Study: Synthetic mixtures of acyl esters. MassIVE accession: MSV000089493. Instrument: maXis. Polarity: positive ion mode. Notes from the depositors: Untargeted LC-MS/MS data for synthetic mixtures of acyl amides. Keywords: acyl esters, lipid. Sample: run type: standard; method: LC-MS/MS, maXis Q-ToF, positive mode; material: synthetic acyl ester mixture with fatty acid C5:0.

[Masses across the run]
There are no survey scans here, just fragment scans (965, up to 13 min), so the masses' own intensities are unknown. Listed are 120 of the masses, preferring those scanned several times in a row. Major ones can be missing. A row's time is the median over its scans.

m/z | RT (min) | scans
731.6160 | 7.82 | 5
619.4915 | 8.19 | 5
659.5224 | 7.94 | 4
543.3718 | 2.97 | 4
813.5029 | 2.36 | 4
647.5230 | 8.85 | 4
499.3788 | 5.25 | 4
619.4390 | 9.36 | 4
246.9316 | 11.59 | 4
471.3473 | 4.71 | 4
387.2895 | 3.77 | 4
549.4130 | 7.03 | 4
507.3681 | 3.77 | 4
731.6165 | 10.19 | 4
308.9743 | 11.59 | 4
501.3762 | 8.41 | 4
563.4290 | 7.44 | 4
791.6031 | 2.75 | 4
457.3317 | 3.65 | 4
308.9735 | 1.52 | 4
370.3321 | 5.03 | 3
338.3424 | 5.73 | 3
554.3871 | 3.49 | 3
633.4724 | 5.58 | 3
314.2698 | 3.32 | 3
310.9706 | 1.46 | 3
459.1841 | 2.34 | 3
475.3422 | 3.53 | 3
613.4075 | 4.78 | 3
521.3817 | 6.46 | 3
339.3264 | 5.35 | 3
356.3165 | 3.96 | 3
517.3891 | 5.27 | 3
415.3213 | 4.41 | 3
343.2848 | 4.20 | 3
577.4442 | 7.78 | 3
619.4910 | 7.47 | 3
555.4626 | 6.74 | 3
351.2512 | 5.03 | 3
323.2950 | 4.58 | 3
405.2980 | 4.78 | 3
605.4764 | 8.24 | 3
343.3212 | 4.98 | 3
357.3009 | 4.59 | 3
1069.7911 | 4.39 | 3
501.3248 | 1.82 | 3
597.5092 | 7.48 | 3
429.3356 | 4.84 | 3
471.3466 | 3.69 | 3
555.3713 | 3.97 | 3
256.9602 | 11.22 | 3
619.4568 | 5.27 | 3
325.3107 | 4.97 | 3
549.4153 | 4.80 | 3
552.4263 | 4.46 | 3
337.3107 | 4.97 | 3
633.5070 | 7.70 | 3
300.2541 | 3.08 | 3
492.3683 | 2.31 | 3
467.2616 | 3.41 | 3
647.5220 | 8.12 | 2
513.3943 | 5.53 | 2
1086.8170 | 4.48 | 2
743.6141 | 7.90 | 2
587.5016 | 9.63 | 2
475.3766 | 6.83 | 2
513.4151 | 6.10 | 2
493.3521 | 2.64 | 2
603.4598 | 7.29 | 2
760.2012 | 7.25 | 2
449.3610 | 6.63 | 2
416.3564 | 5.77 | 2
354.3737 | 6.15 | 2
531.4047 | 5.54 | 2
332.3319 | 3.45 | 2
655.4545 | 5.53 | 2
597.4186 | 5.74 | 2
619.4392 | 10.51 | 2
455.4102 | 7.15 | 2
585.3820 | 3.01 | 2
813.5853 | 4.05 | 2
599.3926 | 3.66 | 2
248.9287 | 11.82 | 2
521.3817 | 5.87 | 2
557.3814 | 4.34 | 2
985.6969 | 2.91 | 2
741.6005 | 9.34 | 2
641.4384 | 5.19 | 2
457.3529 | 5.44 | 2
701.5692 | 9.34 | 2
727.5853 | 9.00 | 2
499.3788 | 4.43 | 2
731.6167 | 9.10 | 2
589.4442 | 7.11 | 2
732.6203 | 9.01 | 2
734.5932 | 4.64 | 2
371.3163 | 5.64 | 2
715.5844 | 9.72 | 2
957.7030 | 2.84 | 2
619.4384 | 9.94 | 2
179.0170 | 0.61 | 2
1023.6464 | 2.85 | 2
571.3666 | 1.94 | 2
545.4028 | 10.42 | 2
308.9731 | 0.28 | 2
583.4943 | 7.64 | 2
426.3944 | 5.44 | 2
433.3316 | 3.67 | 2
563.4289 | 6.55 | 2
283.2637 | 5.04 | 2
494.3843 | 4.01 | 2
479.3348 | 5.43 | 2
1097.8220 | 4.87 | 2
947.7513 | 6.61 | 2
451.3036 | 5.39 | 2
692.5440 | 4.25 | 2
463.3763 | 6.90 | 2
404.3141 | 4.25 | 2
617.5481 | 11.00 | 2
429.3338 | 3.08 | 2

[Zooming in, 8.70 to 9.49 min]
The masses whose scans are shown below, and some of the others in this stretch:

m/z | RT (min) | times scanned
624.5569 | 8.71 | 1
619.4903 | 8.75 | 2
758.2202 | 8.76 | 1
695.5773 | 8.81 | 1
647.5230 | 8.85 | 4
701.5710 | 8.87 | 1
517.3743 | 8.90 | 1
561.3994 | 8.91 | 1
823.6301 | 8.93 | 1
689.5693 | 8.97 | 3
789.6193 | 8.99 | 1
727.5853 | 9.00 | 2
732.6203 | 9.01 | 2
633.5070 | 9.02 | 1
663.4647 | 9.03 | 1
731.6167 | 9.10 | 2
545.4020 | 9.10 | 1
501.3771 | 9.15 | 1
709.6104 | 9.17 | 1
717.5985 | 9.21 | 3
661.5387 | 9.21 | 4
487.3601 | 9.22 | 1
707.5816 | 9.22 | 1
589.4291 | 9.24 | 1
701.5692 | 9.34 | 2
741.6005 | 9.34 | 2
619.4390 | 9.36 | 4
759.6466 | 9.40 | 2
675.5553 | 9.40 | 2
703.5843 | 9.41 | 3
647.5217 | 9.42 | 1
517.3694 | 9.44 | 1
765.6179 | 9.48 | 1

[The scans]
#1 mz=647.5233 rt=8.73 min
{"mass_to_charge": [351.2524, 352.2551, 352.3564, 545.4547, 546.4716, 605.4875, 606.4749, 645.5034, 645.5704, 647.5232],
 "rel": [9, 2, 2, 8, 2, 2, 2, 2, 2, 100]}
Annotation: C38H72NaO6+; most likely C38H72O6 as [M+Na]+. No structure assigned. Class: Glycerolipids. This scan alone may not settle the call.
Peaks: 647.5232 precursor | 351.2524 C21H35O4+

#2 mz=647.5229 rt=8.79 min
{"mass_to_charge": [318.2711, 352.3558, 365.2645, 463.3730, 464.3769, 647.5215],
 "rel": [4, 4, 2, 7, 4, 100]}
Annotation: Tentative composition C38H72NaO6+. This scan alone may not settle the call.

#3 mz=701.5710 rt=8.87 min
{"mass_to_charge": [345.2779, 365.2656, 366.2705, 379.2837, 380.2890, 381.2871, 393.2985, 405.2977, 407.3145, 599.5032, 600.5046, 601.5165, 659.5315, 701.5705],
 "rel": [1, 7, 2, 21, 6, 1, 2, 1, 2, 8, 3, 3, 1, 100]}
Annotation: Tentative composition C44H77O6+. This scan alone may not settle the call.
Peaks: 701.5705 precursor | 601.5165 C39H69O4+ | 599.5032 C39H67O4+ | 407.3145 C25H43O4+ | 405.2977 C25H41O4+ | 393.2985 C24H41O4+ | 379.2837 C23H39O4+ | 345.2779 C23H37O2+

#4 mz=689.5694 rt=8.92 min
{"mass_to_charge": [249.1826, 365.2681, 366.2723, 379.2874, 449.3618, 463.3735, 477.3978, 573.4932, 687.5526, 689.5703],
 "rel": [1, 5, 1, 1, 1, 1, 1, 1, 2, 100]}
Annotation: Tentative composition C41H78NaO6+.
Peaks: 689.5703 precursor | 463.3735 C27H52NaO4+ | 449.3618 C28H49O4+ | 365.2681 C22H37O4+ | 249.1826 C14H26NaO2+

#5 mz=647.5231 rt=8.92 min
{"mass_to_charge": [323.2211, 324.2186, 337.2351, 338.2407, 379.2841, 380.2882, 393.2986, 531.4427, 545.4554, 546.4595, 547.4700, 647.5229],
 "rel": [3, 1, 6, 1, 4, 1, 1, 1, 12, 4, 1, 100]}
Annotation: Tentative composition C38H72NaO6+.
Peaks: 647.5229 precursor | 379.2841 C23H39O4+ | 323.2211 C19H31O4+

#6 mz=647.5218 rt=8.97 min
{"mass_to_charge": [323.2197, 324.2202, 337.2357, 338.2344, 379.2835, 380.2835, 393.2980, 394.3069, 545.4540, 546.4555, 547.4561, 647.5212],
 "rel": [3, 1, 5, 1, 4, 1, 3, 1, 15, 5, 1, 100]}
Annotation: Tentative composition C38H72NaO6+.
Peaks: 647.5212 precursor | 379.2835 C23H39O4+

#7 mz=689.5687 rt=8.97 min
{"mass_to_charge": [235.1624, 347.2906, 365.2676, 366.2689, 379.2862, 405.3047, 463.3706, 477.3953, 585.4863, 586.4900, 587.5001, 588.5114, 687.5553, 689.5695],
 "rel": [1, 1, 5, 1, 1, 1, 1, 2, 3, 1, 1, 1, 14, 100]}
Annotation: Tentative composition C41H78NaO6+. This scan alone may not settle the call.

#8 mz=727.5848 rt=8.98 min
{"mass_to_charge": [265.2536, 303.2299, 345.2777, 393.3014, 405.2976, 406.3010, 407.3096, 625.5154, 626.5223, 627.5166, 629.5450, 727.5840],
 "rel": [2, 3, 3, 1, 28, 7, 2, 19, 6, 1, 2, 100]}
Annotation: Tentative composition C44H80NaO6+. This scan alone may not settle the call.
Peaks: 727.5840 precursor | 629.5450 C39H74NaO4+ | 626.5223 C39H71NaO4+• | 345.2777 C23H37O2+

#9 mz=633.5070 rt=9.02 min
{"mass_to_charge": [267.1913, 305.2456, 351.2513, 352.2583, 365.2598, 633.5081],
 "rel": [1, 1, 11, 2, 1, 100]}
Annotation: Tentative composition C37H70NaO6+. This scan alone may not settle the call.

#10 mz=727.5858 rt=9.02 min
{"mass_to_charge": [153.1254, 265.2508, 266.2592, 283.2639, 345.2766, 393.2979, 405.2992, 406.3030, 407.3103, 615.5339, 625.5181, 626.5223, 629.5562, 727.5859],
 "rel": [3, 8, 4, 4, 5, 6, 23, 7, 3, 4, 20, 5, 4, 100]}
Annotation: Tentative composition C44H80NaO6+. This scan alone may not settle the call.
Peaks: 727.5859 precursor | 405.2992 C25H41O4+ | 283.2639 C18H35O2+ | 265.2508 C16H34NaO+ | 153.1254 C8H18NaO+

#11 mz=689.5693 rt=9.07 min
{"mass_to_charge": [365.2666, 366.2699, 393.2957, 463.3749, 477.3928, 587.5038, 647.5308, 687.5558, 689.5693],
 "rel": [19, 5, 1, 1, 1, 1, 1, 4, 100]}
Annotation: C41H78NaO6+; most likely C41H78O6 as [M+Na]+. No structure assigned. Class: Glycerolipids. This scan alone may not settle the call.
Peaks: 689.5693 precursor | 587.5038 C38H67O4+ | 463.3749 C27H52NaO4+ | 393.2957 C22H42NaO4+

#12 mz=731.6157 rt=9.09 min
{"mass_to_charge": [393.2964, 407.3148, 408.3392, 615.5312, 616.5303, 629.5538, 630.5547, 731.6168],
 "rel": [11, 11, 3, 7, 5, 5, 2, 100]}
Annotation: Tentative composition C46H83O6+. This scan alone may not settle the call.

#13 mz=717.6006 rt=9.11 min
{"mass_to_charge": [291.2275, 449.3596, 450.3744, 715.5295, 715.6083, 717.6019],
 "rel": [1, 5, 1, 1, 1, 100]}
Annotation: Tentative composition C43H82NaO6+. This scan alone may not settle the call.

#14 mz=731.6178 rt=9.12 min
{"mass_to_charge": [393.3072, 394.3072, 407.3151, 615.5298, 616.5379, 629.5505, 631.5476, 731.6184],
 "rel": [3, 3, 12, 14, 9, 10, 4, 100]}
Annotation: Tentative composition C46H83O6+. This scan alone may not settle the call.

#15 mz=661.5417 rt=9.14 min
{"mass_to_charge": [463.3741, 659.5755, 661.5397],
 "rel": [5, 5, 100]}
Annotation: Tentative composition C39H74NaO6+.
Peaks: 661.5397 precursor | 463.3741 C27H52NaO4+

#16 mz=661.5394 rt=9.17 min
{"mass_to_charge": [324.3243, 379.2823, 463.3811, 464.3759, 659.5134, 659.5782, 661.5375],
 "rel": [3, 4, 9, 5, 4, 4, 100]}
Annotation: Tentative composition C39H74NaO6+. This scan alone may not settle the call.

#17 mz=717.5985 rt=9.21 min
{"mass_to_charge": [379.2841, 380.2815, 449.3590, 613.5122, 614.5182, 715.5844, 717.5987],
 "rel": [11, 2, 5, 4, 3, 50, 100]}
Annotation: Tentative composition C43H82NaO6+. This scan alone may not settle the call.

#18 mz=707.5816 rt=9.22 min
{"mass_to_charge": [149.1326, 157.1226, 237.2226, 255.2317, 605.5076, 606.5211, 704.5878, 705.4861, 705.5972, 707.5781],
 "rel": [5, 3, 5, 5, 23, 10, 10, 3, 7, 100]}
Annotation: By mass alone: 157.1226 C9H17O2+, 149.1326 C11H17+.

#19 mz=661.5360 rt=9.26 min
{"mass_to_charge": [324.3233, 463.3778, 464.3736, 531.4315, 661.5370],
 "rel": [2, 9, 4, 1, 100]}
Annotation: Tentative composition C39H74NaO6+.
Peaks: 661.5370 precursor | 463.3778 C29H51O4+

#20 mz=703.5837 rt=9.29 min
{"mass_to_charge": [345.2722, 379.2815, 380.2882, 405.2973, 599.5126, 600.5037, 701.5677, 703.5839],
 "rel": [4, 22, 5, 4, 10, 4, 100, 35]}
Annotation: Tentative composition C42H80NaO6+. This scan alone may not settle the call.

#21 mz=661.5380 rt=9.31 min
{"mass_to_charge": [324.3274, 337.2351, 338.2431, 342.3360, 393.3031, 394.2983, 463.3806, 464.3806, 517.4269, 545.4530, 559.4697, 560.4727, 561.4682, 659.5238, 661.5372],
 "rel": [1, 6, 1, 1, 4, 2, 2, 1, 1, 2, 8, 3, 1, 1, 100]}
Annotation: C39H74NaO6+; most likely C39H74O6 as [M+Na]+. No structure assigned.
Peaks: 661.5372 precursor | 545.4530 C33H62NaO4+

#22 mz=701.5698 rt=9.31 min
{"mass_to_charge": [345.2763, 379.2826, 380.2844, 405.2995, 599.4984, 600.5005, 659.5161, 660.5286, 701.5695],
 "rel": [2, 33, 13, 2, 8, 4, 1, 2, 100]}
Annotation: Tentative composition C42H78NaO6+.
Peaks: 599.4984 C37H68NaO4+ | 405.2995 C25H41O4+ | 345.2763 C21H38NaO2+

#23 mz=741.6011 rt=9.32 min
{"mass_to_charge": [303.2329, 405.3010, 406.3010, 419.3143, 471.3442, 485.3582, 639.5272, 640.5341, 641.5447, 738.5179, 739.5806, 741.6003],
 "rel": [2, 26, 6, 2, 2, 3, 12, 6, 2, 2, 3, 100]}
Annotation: Tentative composition C47H81O6+. This scan alone may not settle the call.

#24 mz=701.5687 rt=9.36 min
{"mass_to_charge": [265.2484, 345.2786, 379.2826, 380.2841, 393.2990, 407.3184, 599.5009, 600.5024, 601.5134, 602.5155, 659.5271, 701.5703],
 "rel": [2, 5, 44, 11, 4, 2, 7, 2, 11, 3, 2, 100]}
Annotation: Tentative composition C42H78NaO6+.
Peaks: 701.5703 precursor | 601.5134 C37H70NaO4+ | 393.2990 C24H41O4+ | 345.2786 C23H37O2+

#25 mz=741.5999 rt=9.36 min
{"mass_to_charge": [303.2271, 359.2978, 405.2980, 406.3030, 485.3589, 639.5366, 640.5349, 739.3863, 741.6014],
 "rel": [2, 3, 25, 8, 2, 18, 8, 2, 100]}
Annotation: Tentative composition C47H81O6+. This scan alone may not settle the call.

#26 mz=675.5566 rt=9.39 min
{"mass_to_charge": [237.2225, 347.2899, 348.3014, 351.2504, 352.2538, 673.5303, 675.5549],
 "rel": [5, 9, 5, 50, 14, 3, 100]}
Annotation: Tentative composition C40H76NaO6+. This scan alone may not settle the call.
Peaks: 675.5549 precursor | 351.2504 C19H36NaO4+ | 347.2899 C21H40NaO2+

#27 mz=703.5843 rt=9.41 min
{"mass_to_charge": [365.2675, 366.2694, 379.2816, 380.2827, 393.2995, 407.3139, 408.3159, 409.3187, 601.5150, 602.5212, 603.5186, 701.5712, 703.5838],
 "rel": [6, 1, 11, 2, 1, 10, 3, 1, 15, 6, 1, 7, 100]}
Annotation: Tentative composition C42H80NaO6+.
Peaks: 703.5838 precursor | 393.2995 C24H41O4+ | 379.2816 C21H40NaO4+ | 365.2675 C22H37O4+

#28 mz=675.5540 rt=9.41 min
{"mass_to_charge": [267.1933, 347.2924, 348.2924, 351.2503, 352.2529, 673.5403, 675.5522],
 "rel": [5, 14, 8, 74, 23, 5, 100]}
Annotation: Tentative composition C40H76NaO6+.
Peaks: 675.5522 precursor | 351.2503 C19H36NaO4+ | 267.1933 C14H28NaO3+

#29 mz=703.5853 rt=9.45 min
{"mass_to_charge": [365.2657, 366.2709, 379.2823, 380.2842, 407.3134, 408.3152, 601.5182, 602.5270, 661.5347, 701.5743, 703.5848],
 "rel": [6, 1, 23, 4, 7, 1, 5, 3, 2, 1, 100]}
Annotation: Tentative composition C42H80NaO6+.
Peaks: 703.5848 precursor | 661.5347 C39H74NaO6+ | 602.5270 C39H70O4+• | 365.2657 C20H38NaO4+

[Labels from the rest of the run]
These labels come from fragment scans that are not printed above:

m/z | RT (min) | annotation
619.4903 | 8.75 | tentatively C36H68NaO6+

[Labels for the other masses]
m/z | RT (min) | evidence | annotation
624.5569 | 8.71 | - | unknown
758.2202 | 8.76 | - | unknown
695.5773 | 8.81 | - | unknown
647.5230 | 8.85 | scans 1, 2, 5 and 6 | probably C38H72O6 [M+Na]+
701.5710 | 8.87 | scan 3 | tentatively C44H77O6+
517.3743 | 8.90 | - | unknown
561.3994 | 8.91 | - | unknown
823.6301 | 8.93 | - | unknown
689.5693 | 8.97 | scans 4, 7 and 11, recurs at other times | probably C41H78O6 [M+Na]+ (perhaps background, or a peak's tail)
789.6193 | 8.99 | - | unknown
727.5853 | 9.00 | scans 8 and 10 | tentatively C44H80NaO6+
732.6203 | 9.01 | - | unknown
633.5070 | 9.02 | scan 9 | tentatively C37H70NaO6+
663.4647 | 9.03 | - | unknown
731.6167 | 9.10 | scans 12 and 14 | tentatively C46H83O6+
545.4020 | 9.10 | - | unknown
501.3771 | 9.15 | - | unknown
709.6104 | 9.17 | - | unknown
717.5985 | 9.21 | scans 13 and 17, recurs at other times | tentatively C43H82NaO6+ (perhaps background, or a peak's tail)
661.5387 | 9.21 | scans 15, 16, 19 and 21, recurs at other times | probably C39H74O6 [M+Na]+ (perhaps background, or a peak's tail)
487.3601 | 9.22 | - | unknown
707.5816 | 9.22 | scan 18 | unknown
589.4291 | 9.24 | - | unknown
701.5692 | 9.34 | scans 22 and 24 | tentatively C42H78NaO6+
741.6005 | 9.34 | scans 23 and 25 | tentatively C47H81O6+
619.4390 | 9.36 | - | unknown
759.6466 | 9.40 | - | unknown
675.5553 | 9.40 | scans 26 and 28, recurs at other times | tentatively C40H76NaO6+ (perhaps background, or a peak's tail)
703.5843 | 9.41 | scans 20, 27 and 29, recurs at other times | tentatively C42H80NaO6+ (perhaps background, or a peak's tail)
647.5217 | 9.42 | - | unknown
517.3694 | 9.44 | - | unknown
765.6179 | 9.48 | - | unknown